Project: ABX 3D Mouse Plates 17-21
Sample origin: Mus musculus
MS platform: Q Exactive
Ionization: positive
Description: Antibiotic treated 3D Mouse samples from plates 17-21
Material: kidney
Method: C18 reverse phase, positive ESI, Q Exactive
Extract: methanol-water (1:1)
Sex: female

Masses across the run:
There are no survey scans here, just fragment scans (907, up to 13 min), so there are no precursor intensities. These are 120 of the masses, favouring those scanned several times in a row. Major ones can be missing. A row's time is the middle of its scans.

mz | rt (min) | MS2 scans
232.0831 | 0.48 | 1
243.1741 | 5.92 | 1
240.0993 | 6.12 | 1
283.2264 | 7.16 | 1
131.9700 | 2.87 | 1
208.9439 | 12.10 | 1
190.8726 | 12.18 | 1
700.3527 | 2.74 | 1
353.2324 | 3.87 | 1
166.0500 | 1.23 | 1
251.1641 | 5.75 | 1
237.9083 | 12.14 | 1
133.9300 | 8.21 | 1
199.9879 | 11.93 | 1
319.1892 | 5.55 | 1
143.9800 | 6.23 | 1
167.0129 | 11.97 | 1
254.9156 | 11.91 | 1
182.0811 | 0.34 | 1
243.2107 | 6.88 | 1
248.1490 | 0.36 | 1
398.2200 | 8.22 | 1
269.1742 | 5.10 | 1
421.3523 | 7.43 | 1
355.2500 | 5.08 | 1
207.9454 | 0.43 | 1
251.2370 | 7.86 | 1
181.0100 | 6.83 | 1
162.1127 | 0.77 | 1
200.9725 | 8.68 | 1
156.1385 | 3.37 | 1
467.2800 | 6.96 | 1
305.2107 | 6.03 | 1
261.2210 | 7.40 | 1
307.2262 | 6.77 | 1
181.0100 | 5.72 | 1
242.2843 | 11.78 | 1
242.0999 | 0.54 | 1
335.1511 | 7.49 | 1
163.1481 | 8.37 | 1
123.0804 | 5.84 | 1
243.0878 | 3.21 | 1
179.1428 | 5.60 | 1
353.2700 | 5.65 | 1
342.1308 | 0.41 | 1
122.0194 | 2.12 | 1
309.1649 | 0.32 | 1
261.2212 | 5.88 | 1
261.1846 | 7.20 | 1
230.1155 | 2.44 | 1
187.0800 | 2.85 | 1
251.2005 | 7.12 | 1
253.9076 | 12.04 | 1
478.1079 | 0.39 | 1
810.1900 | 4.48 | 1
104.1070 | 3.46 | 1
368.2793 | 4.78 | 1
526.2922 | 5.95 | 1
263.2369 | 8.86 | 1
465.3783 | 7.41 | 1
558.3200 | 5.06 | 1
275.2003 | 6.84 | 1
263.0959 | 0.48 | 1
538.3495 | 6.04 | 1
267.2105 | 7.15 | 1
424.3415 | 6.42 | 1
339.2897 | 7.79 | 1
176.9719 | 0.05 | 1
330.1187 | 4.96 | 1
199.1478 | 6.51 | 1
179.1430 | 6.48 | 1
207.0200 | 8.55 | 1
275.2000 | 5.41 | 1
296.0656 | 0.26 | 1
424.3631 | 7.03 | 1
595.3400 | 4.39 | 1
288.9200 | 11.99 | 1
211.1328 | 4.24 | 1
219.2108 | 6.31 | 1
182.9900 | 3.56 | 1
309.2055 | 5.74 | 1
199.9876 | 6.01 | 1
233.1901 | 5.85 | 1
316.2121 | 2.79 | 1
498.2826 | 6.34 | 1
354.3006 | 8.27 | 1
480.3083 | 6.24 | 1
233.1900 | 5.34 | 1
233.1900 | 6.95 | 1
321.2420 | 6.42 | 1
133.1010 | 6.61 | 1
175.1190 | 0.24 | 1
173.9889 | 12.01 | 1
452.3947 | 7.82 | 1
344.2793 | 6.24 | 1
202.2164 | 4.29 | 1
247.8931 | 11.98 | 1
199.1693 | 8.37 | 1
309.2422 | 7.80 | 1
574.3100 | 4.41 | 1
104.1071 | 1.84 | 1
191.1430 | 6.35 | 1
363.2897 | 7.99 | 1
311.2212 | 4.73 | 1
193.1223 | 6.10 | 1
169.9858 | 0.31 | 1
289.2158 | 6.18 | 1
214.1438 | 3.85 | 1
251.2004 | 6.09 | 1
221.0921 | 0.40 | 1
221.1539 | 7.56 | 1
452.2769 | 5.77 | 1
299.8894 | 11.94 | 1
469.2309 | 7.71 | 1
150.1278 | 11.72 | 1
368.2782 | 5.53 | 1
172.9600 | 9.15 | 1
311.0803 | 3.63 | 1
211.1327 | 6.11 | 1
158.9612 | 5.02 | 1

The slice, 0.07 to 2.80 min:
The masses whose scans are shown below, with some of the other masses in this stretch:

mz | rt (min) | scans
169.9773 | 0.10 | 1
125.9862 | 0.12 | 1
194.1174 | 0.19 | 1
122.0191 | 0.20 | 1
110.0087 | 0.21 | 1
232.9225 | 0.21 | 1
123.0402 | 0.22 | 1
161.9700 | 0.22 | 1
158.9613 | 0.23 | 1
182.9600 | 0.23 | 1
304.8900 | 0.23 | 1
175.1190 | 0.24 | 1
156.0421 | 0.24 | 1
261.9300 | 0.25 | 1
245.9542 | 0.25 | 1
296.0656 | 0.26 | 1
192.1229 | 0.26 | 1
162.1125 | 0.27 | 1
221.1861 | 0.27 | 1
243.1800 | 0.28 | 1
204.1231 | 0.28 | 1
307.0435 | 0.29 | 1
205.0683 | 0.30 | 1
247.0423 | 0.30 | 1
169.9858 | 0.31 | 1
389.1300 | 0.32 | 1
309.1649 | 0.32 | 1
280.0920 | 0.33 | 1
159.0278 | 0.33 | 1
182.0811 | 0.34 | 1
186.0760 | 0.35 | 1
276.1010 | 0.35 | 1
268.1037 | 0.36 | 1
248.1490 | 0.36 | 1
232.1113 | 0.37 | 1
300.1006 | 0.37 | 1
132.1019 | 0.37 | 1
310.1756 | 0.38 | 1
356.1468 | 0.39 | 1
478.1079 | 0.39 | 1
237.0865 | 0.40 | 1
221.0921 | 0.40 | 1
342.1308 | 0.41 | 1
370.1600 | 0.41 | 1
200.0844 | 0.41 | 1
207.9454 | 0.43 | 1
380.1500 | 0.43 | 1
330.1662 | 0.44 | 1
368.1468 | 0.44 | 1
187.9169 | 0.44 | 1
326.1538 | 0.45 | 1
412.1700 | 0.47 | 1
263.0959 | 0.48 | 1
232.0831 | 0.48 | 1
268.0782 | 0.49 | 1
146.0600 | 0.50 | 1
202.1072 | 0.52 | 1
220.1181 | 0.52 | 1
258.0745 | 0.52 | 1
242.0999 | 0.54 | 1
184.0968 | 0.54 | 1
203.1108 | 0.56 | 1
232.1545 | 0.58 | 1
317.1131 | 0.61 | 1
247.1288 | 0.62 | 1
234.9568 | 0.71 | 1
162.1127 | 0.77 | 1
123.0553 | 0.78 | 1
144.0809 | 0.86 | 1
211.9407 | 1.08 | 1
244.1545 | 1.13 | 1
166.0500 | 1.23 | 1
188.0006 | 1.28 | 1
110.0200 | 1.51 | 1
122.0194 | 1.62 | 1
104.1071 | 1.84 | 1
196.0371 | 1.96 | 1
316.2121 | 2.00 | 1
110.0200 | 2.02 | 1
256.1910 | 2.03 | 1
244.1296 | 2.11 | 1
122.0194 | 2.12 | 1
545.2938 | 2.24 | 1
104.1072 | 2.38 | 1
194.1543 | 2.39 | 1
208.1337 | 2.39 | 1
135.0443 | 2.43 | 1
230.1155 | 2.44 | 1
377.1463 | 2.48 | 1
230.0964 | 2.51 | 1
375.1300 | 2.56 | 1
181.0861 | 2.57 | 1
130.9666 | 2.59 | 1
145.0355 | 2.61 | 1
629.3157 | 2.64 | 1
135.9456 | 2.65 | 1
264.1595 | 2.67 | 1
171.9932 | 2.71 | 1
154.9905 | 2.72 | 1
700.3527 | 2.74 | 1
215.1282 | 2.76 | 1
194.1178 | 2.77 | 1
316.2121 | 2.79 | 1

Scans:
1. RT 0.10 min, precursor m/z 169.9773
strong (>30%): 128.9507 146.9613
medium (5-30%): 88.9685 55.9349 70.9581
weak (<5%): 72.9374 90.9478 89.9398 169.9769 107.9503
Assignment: Reads as inorganic or metal-containing ion. (p = 0.80)

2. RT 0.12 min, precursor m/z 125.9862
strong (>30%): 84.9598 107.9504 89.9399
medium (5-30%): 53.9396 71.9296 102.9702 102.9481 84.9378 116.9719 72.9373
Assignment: Reads as inorganic or metal-containing ion. (p = 0.80)

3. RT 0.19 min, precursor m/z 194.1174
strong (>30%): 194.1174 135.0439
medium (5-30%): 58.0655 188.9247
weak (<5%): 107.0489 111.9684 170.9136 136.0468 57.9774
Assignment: Tentatively (4-carboxyphenyl)methyl-trimethylazanium, C[N+](C)(C)Cc1ccc(C(=O)O)cc1 (C11H16NO2, [M]+). (p = 0.57).
Candidates for C11H16NO2 [M]+, with the chance of each: (4-carboxyphenyl)methyl-trimethylazanium, C[N+](C)(C)Cc1ccc(C(=O)O)cc1 57%; (3-carboxyphenyl)methyl-trimethylazanium, C[N+](C)(C)Cc1cccc(C(=O)O)c1 6%; something else 37%
Annotated peaks: 58.0655: C3H8N+; 107.0489: C7H7O+ loss of C4H9NO; 135.0439: C8H7O2+ loss of C3H9N; 194.1174: C11H16NO2+ (precursor)

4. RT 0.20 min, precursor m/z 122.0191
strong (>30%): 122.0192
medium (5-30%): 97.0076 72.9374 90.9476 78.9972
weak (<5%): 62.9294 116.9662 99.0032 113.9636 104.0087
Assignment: Likely magnesium adduct ion: MgC3H7O2Na+. A better scan would help confirm this. (p = 0.71)

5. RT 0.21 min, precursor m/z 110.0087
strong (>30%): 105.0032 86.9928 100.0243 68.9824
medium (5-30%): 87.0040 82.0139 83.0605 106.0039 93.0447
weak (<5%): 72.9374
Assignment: Likely magnesium adduct ion: MgC3H4NO2+. (p = 0.97)

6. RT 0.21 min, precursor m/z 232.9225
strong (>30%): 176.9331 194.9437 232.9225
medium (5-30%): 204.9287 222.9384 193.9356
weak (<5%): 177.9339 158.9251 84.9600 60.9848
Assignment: Reads as inorganic or metal-containing ion. (p = 0.80)

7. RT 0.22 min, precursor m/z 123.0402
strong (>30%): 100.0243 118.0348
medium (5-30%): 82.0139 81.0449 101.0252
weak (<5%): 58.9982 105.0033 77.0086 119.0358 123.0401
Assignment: Likely magnesium adduct ion: MgC4H7N2O+. (p = 0.89)

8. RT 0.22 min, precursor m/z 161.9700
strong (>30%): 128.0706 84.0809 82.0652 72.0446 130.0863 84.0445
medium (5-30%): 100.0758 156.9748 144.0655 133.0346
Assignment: Reads as inorganic or metal-containing ion. A better scan would help confirm this. (p = 0.78)

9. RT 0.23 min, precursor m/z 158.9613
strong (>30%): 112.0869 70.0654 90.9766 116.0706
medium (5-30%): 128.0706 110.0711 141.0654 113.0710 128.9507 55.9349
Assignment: Reads as salt cluster ion. A better scan would help confirm this. (p = 0.95)

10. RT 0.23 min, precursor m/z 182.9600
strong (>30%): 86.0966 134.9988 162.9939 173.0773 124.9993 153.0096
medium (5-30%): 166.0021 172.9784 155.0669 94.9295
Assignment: Unassigned.

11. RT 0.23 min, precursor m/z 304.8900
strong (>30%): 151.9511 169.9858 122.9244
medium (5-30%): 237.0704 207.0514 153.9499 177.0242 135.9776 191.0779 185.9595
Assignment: Reads as inorganic or metal-containing ion. (p = 0.80)

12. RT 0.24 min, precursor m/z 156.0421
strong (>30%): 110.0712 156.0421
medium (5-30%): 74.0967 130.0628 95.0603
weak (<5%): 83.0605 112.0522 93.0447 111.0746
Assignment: Reads as inorganic or metal-containing ion. A better scan would help confirm this. (p = 0.78)

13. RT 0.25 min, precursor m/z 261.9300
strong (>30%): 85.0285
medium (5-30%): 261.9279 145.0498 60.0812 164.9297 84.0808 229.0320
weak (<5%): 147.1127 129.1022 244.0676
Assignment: Fragments with one fitting formula: 60.0812 C3H10N+.

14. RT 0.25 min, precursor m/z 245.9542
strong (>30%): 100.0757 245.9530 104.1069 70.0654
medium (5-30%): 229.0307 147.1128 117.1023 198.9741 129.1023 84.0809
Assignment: No annotation.

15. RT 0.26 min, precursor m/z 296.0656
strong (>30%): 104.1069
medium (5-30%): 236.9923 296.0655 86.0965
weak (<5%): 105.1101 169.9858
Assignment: Likely Glycero-3-phosphocholine, C[N+](C)(C)CCOP(=O)([O-])OCC(O)CO (C8H20NO6P, [M+K]+). (p = 0.87). Likely class: Glycerophospholipids.
Candidates for C8H20NO6P [M+K]+, with the chance of each: Glycero-3-phosphocholine, C[N+](C)(C)CCOP(=O)([O-])OCC(O)CO 87%; something else 13%
Annotated peaks: 86.0965: C5H12N+; 104.1069: C5H14NO+ choline; 236.9923: C5H11KO6P+ loss of C3H9N; 296.0655: C8H20KNO6P+ (precursor)

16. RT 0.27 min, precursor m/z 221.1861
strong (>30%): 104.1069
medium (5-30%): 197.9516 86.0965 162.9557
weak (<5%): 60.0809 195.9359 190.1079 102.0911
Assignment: Formula candidates: C10H25N2O3+, score 0.38. Fragments with one fitting formula: 104.1069 C5H14NO+, 86.0965 C5H12N+. Possible markers: 104.1069 (choline), 86.0965 (leucine or isoleucine immonium).

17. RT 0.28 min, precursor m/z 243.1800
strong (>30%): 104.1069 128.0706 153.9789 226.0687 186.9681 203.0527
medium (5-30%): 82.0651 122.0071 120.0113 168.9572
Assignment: Fragments with one fitting formula: 128.0706 C6H10NO2+, 104.1069 C5H14NO+, 82.0651 C5H8N+. Possible markers: 104.1069 (choline).

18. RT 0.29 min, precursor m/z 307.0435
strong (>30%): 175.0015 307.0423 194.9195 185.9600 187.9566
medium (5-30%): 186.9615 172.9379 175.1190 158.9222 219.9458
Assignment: Tentative composition C10H12KN4O5+. This ion alone may not settle the call.

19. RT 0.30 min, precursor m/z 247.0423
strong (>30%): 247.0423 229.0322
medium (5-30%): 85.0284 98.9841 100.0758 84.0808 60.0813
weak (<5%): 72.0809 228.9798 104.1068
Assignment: Mass differences fit H2O to 229.0322. Fragments with one fitting formula: 85.0284 C4H5O2+. Possible markers: 85.0284 (the acylcarnitine marker).

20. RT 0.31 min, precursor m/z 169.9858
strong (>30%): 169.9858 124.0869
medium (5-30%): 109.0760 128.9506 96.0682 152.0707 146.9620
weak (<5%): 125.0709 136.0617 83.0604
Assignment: Reads as inorganic or metal-containing ion. A better scan would help confirm this. (p = 0.78)

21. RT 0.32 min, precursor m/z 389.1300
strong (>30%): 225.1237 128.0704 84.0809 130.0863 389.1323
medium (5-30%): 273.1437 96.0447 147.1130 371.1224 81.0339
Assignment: Ion C12H26N2O10P+, likely [M+H]+ of C12H25N2O10P; structure open. (p = 0.83).
Annotated peaks: 81.0339: C5H5O+; 84.0809: C5H10N+; 96.0447: C5H6NO+; 128.0704: C6H10NO2+; 130.0863: C6H12NO2+; 147.1130: C6H15N2O2+; 225.1237: C11H17N2O3+; 371.1224: C12H24N2O9P+ loss of H2O; 389.1323: C12H26N2O10P+ (precursor)

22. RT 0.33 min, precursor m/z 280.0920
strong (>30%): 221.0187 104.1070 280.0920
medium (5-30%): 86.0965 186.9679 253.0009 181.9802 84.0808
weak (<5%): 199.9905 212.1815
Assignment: Elutes with scan 15, and the two masses fit one molecule, C8H20NO6P, as [M+K]+ there and [M+Na]+ here. Best structure, with high confidence: Glycero-3-phosphocholine, C[N+](C)(C)CCOP(=O)([O-])OCC(O)CO (C8H20NO6P, [M+Na]+). (p = 0.96).
Candidates for C8H20NO6P [M+Na]+, with the chance of each: Glycero-3-phosphocholine, C[N+](C)(C)CCOP(=O)([O-])OCC(O)CO 96%; something else 4%
Annotated peaks: 84.0808: C5H10N+; 86.0965: C5H12N+; 104.1070: C5H14NO+ choline; 221.0187: C5H11NaO6P+ loss of C3H9N; 280.0920: C8H20NNaO6P+ (precursor)

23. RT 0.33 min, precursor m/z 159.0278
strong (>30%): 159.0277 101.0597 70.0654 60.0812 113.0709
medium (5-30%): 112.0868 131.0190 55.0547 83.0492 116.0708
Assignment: Reads as inorganic or metal-containing ion. A better scan would help confirm this. (p = 0.78)

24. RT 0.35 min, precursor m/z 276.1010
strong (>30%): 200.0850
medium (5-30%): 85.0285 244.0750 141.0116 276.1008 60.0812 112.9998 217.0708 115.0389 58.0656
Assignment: Formula candidates: C10H18N3O4S+, score 0.49. Mass differences fit CH4O to 244.0750. Fragments with one fitting formula: 115.0389 C5H7O3+, 85.0285 C4H5O2+, 60.0812 C3H10N+, 58.0656 C3H8N+. Possible markers: 85.0285 (the acylcarnitine marker).

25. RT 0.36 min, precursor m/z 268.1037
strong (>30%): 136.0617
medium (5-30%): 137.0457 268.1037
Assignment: Ion C10H14N5O4+, likely [M+H]+ of C10H13N5O4; structure open. (p = 0.77). Likely class: Purine nucleosides.
Candidates for C10H13N5O4 [M+H]+, with the chance of each: Adenosine, Nc1ncnc2c1ncn2C1OC(CO)C(O)C1O 38%; 2-(hydroxymethyl)-5-(2-imino-1H-purin-9-yl)oxolane-3,4-diol, N=c1nc2c(c[nH]1)ncn2C1OC(CO)C(O)C1O 6%; 2-(6-aminopurin-9-yl)-5-methoxyoxolane-3,4-diol, COC1OC(n2cnc3c(N)ncnc32)C(O)C1O 5%; 2-(6-aminopurin-9-yl)oxane-3,4,5-triol, Nc1ncnc2c1ncn2C1OCC(O)C(O)C1O 4%; something else 47%
Annotated peaks: 136.0617: C5H6N5+; 137.0457: C5H5N4O+; 268.1037: C10H14N5O4+ (precursor)

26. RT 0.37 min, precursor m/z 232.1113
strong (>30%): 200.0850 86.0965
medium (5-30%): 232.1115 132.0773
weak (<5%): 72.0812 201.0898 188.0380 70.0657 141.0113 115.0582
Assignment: Formula candidates: C9H18N3O2S+, score 0.71. If right, neutral C9H17N3O2S, [M+H]+. Assuming C9H18N3O2S+: assigned ions: 200.0850 C8H14N3OS+, 132.0773 C4H10N3O2+, 86.0965 C5H12N+, 72.0812 C4H10N+. Mass differences fit CH4O to 200.0850.

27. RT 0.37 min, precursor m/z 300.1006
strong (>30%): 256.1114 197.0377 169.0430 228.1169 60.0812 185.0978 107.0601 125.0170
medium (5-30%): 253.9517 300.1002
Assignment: Formula candidates: C12H18N3O4S+, score 0.20. Mass differences fit CO2 to 256.1114. Fragments with one fitting formula: 107.0601 C6H7N2+, 60.0812 C3H10N+.

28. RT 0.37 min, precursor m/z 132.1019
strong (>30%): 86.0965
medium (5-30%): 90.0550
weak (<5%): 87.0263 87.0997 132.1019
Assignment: [M+H]+ of C6H13NO2; a weak lead is Leucine, CC(C)CC(N)C(=O)O or something close to it. (p = 0.55).
Annotated peaks: 86.0965: C5H12N+ loss of CH2O2; 90.0550: C3H8NO2+ loss of C3H6; 132.1019: C6H14NO2+ (precursor)

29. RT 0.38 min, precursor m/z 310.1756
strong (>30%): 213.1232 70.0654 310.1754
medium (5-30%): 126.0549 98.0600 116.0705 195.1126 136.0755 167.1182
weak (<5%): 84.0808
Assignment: Likely Pro-Pro-Pro, O=C(O)C1CCCN1C(=O)C1CCCN1C(=O)C1CCCN1 or a close isomer (C15H23N3O4, [M+H]+). (p = 0.79).
Annotated peaks: 70.0654: C4H8N+; 84.0808: C5H10N+; 98.0600: C5H8NO+; 116.0705: C5H10NO2+; 126.0549: C6H8NO2+; 136.0755: C8H10NO+; 167.1182: C9H15N2O+; 195.1126: C10H15N2O2+; 213.1232: C10H17N2O3+ loss of C5H7NO; 310.1754: C15H24N3O4+ (precursor)

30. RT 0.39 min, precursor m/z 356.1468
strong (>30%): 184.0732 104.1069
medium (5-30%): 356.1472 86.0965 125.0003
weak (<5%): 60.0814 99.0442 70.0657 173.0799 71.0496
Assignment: Tentatively the lipid LPC 5:1;O (C13H26NO8P, [M+H]+). (p = 0.90).
Annotated peaks: 60.0814: C3H10N+; 70.0657: C4H8N+; 86.0965: C5H12N+; 99.0442: C5H7O2+; 104.1069: C5H14NO+; 125.0003: C2H6O4P+; 184.0732: C5H15NO4P+; 356.1472: C13H27NO8P+ (precursor)

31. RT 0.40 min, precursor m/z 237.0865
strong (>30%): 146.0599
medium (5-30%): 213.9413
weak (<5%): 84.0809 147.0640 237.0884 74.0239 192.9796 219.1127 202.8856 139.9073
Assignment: Ion formula C11H13N2O4+; adduct and structure open. A better scan would help confirm this. (p = 0.95).
Candidates for C11H12N2O4 [M+H]+, with the chance of each: Formylkynurenine, NC(CC(=O)c1ccccc1NC=O)C(=O)O 24%; 3-(3-hydroxy-2-oxo-2,3-dihydro-1H-indol-3-yl)-alanine, NC(CC1(O)C(=O)Nc2ccccc21)C(=O)O 3%; something else 73%
Annotated peaks: 84.0809: C5H10N+; 146.0599: C9H8NO+ loss of C2H5NO3; 237.0884: C11H13N2O4+ (precursor)

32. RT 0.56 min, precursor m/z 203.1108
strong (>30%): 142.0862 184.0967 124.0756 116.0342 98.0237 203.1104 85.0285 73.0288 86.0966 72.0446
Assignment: Likely pantothenic acid, CC(C)(CO)C(O)C(=O)NCCC(=O)O (C9H17NO5, [M+H-H2O]+). What was isolated is the M+1 isotope of that ion. (p = 0.79)

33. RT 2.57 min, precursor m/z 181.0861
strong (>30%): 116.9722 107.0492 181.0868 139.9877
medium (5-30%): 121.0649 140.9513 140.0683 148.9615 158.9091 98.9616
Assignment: Tentative composition C10H13O3+.

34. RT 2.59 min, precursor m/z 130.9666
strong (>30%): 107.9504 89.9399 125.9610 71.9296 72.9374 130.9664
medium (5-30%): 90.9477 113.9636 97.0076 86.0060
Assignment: Reads as inorganic or metal-containing ion. (p = 0.80)

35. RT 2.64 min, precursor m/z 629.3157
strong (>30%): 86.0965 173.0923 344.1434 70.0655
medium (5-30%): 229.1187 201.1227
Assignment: Ion C27H45N6O11+, likely [M+H]+ of C27H44N6O11; structure open. (p = 0.75).
Annotated peaks: 70.0655: C4H8N+; 86.0965: C5H12N+; 173.0923: C7H13N2O3+; 201.1227: C9H17N2O3+

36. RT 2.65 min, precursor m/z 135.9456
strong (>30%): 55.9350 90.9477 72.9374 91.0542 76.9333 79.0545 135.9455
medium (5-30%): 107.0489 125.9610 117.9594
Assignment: Reads as inorganic or metal-containing ion. (p = 0.80)

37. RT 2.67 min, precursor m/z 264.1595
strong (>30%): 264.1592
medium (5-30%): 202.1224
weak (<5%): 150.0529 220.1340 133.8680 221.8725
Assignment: Tentative composition C15H22NO3+. (p = 0.71).
Annotated peaks: 202.1224: C13H16NO+ loss of C2H6O2; 220.1340: C13H18NO2+ loss of C2H4O; 264.1592: C15H22NO3+ (precursor)

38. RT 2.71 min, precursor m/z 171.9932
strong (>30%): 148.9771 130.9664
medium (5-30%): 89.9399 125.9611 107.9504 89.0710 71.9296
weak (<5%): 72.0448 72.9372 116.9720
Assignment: Reads as inorganic or metal-containing ion. (p = 0.80)

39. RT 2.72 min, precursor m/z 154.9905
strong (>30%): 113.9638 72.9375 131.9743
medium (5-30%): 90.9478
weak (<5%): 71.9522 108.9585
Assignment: Reads as inorganic or metal-containing ion. (p = 0.80)

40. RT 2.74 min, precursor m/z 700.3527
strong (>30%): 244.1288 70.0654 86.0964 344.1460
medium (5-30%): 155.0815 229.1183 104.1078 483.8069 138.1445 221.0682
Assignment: Tentative composition C30H50N7O12+. (p = 0.90).
Annotated peaks: 70.0654: C4H8N+; 86.0964: C5H12N+; 104.1078: C5H14NO+; 155.0815: C7H11N2O2+; 229.1183: C10H17N2O4+; 244.1288: C10H18N3O4+

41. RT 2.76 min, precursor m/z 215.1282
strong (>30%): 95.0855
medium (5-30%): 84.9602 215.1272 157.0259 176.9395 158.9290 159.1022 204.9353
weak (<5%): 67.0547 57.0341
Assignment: Ion C11H19O4+, likely [M+H]+ of C11H18O4; structure open. A better scan would help confirm this. (p = 0.84).
Annotated peaks: 67.0547: C5H7+; 95.0855: C7H11+; 159.1022: C8H15O3+ loss of C3H4O; 215.1272: C11H19O4+ (precursor)

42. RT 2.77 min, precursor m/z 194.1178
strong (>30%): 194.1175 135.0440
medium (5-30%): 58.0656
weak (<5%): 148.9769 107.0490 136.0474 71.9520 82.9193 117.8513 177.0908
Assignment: Tentatively (4-carboxyphenyl)methyl-trimethylazanium, C[N+](C)(C)Cc1ccc(C(=O)O)cc1 (C11H16NO2, [M]+). (p = 0.57).
Candidates for C11H16NO2 [M]+, with the chance of each: (4-carboxyphenyl)methyl-trimethylazanium, C[N+](C)(C)Cc1ccc(C(=O)O)cc1 57%; (3-carboxyphenyl)methyl-trimethylazanium, C[N+](C)(C)Cc1cccc(C(=O)O)c1 6%; something else 37%
Annotated peaks: 58.0656: C3H8N+; 135.0440: C8H7O2+ loss of C3H9N; 194.1175: C11H16NO2+ (precursor)

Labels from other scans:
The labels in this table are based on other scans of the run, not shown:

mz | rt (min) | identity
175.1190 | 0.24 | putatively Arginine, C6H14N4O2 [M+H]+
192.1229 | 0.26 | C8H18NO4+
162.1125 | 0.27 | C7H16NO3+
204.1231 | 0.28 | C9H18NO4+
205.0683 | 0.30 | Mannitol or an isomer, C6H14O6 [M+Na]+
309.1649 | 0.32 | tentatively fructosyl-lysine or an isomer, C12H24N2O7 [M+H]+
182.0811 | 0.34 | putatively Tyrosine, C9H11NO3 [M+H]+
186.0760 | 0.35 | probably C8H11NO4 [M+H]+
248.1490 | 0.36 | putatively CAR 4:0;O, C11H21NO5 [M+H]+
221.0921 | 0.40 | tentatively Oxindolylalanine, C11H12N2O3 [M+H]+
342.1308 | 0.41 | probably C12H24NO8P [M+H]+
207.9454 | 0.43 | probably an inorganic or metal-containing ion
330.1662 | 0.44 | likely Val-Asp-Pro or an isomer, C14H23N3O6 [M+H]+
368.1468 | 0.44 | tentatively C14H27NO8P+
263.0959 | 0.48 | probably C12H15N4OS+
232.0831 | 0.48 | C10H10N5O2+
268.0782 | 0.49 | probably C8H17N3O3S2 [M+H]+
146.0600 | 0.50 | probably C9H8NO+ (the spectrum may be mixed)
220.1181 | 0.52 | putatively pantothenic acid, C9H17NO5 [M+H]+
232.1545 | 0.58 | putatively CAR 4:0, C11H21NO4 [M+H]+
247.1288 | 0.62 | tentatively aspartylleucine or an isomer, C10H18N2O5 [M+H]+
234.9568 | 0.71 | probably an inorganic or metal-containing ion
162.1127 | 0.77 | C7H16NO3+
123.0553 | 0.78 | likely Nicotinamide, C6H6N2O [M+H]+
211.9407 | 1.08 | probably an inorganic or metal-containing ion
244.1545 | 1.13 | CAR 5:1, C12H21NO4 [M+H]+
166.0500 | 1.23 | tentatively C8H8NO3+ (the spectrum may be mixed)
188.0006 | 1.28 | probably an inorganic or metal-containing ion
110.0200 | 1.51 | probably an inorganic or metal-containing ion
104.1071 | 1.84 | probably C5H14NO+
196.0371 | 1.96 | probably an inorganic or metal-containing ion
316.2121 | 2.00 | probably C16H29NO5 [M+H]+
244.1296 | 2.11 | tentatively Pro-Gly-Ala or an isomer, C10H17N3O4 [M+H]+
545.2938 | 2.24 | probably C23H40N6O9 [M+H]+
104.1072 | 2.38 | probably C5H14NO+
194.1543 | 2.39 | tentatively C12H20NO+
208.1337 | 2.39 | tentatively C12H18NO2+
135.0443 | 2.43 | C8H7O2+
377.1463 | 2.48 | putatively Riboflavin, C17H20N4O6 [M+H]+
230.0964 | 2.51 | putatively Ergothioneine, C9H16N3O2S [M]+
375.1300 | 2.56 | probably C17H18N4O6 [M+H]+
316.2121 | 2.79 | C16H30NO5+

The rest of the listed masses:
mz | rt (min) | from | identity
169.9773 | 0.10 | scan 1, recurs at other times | probably an inorganic or metal-containing ion (perhaps background, or a peak's tail)
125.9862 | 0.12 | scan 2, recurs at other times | probably an inorganic or metal-containing ion (perhaps background, or a peak's tail)
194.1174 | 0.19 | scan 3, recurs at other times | tentatively (4-carboxyphenyl)methyl-trimethylazanium, C11H16NO2 [M]+, usually a lab contaminant (perhaps background, or a peak's tail)
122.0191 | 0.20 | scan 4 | probably a magnesium adduct ion
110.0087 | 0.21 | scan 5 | probably a magnesium adduct ion
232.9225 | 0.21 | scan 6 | probably an inorganic or metal-containing ion
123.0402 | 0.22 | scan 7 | probably a magnesium adduct ion
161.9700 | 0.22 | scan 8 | probably an inorganic or metal-containing ion
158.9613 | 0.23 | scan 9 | probably a salt cluster ion
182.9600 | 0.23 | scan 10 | no label
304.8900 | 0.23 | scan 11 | probably an inorganic or metal-containing ion
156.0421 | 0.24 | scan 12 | probably an inorganic or metal-containing ion
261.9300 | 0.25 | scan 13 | no label
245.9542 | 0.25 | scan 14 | no label
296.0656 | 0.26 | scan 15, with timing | probably [M+K]+ of the molecule that gives 280.0920 (Glycero-3-phosphocholine)
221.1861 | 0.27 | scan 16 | no label
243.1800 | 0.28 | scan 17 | no label
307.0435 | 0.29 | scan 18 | tentatively C10H12KN4O5+
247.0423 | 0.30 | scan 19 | no label
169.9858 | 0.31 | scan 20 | probably an inorganic or metal-containing ion
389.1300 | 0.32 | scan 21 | probably C12H25N2O10P [M+H]+
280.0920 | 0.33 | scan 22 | Glycero-3-phosphocholine, C8H20NO6P [M+Na]+
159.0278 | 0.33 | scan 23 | probably an inorganic or metal-containing ion
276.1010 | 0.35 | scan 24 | no label
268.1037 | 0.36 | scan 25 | probably C10H13N5O4 [M+H]+
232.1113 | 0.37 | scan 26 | no label
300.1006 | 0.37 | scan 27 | no label
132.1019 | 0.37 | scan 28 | tentatively Leucine or an isomer, C6H13NO2 [M+H]+
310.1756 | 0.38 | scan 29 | likely Pro-Pro-Pro or an isomer, C15H23N3O4 [M+H]+
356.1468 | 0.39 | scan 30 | tentatively LPC 5:1;O, C13H26NO8P [M+H]+
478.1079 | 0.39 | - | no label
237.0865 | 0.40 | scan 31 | probably C11H13N2O4+
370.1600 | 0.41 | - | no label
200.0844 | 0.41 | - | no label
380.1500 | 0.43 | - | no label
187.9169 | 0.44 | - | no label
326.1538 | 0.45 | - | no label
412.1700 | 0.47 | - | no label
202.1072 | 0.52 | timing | probably [M+H-H2O]+ of the molecule that gives 220.1181 (putatively pantothenic acid)
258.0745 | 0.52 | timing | probably [M+K]+ of the molecule that gives 220.1181 (putatively pantothenic acid)
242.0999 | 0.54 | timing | probably [M+Na]+ of the molecule that gives 220.1181 (putatively pantothenic acid)
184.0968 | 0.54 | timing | probably [M+H-2H2O]+ of the molecule that gives 220.1181 (putatively pantothenic acid)
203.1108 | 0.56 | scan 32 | perhaps an isotope peak of C9H16NO4+
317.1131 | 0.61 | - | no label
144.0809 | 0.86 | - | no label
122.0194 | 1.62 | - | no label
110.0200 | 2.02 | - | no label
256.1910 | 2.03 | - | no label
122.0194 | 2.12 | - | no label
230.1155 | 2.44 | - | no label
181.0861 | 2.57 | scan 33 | tentatively C10H13O3+
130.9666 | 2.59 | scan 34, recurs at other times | probably an inorganic or metal-containing ion (perhaps background, or a peak's tail)
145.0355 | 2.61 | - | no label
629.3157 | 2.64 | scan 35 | probably C27H44N6O11 [M+H]+
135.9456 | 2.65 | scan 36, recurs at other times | probably an inorganic or metal-containing ion (perhaps background, or a peak's tail)
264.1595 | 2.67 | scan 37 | tentatively C15H22NO3+
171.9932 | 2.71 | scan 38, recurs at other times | probably an inorganic or metal-containing ion (perhaps background, or a peak's tail)
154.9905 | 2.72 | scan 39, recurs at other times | probably an inorganic or metal-containing ion (perhaps background, or a peak's tail)
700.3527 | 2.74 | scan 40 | tentatively C30H50N7O12+
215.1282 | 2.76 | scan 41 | probably C11H18O4 [M+H]+
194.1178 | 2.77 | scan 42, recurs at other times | tentatively (4-carboxyphenyl)methyl-trimethylazanium, C11H16NO2 [M]+, usually a lab contaminant (perhaps background, or a peak's tail)

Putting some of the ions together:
- At 0.33 min, 2 masses probably come from one molecule, Glycero-3-phosphocholine (C8H20NO6P): 280.0920 [M+Na]+ and 296.0656 [M+K]+.
- At 0.52 min, 5 masses probably come from one molecule, putatively pantothenic acid (C9H17NO5): 220.1181 [M+H]+, 242.0999 [M+Na]+, 258.0745 [M+K]+, 202.1072 [M+H-H2O]+ and 184.0968 [M+H-2H2O]+.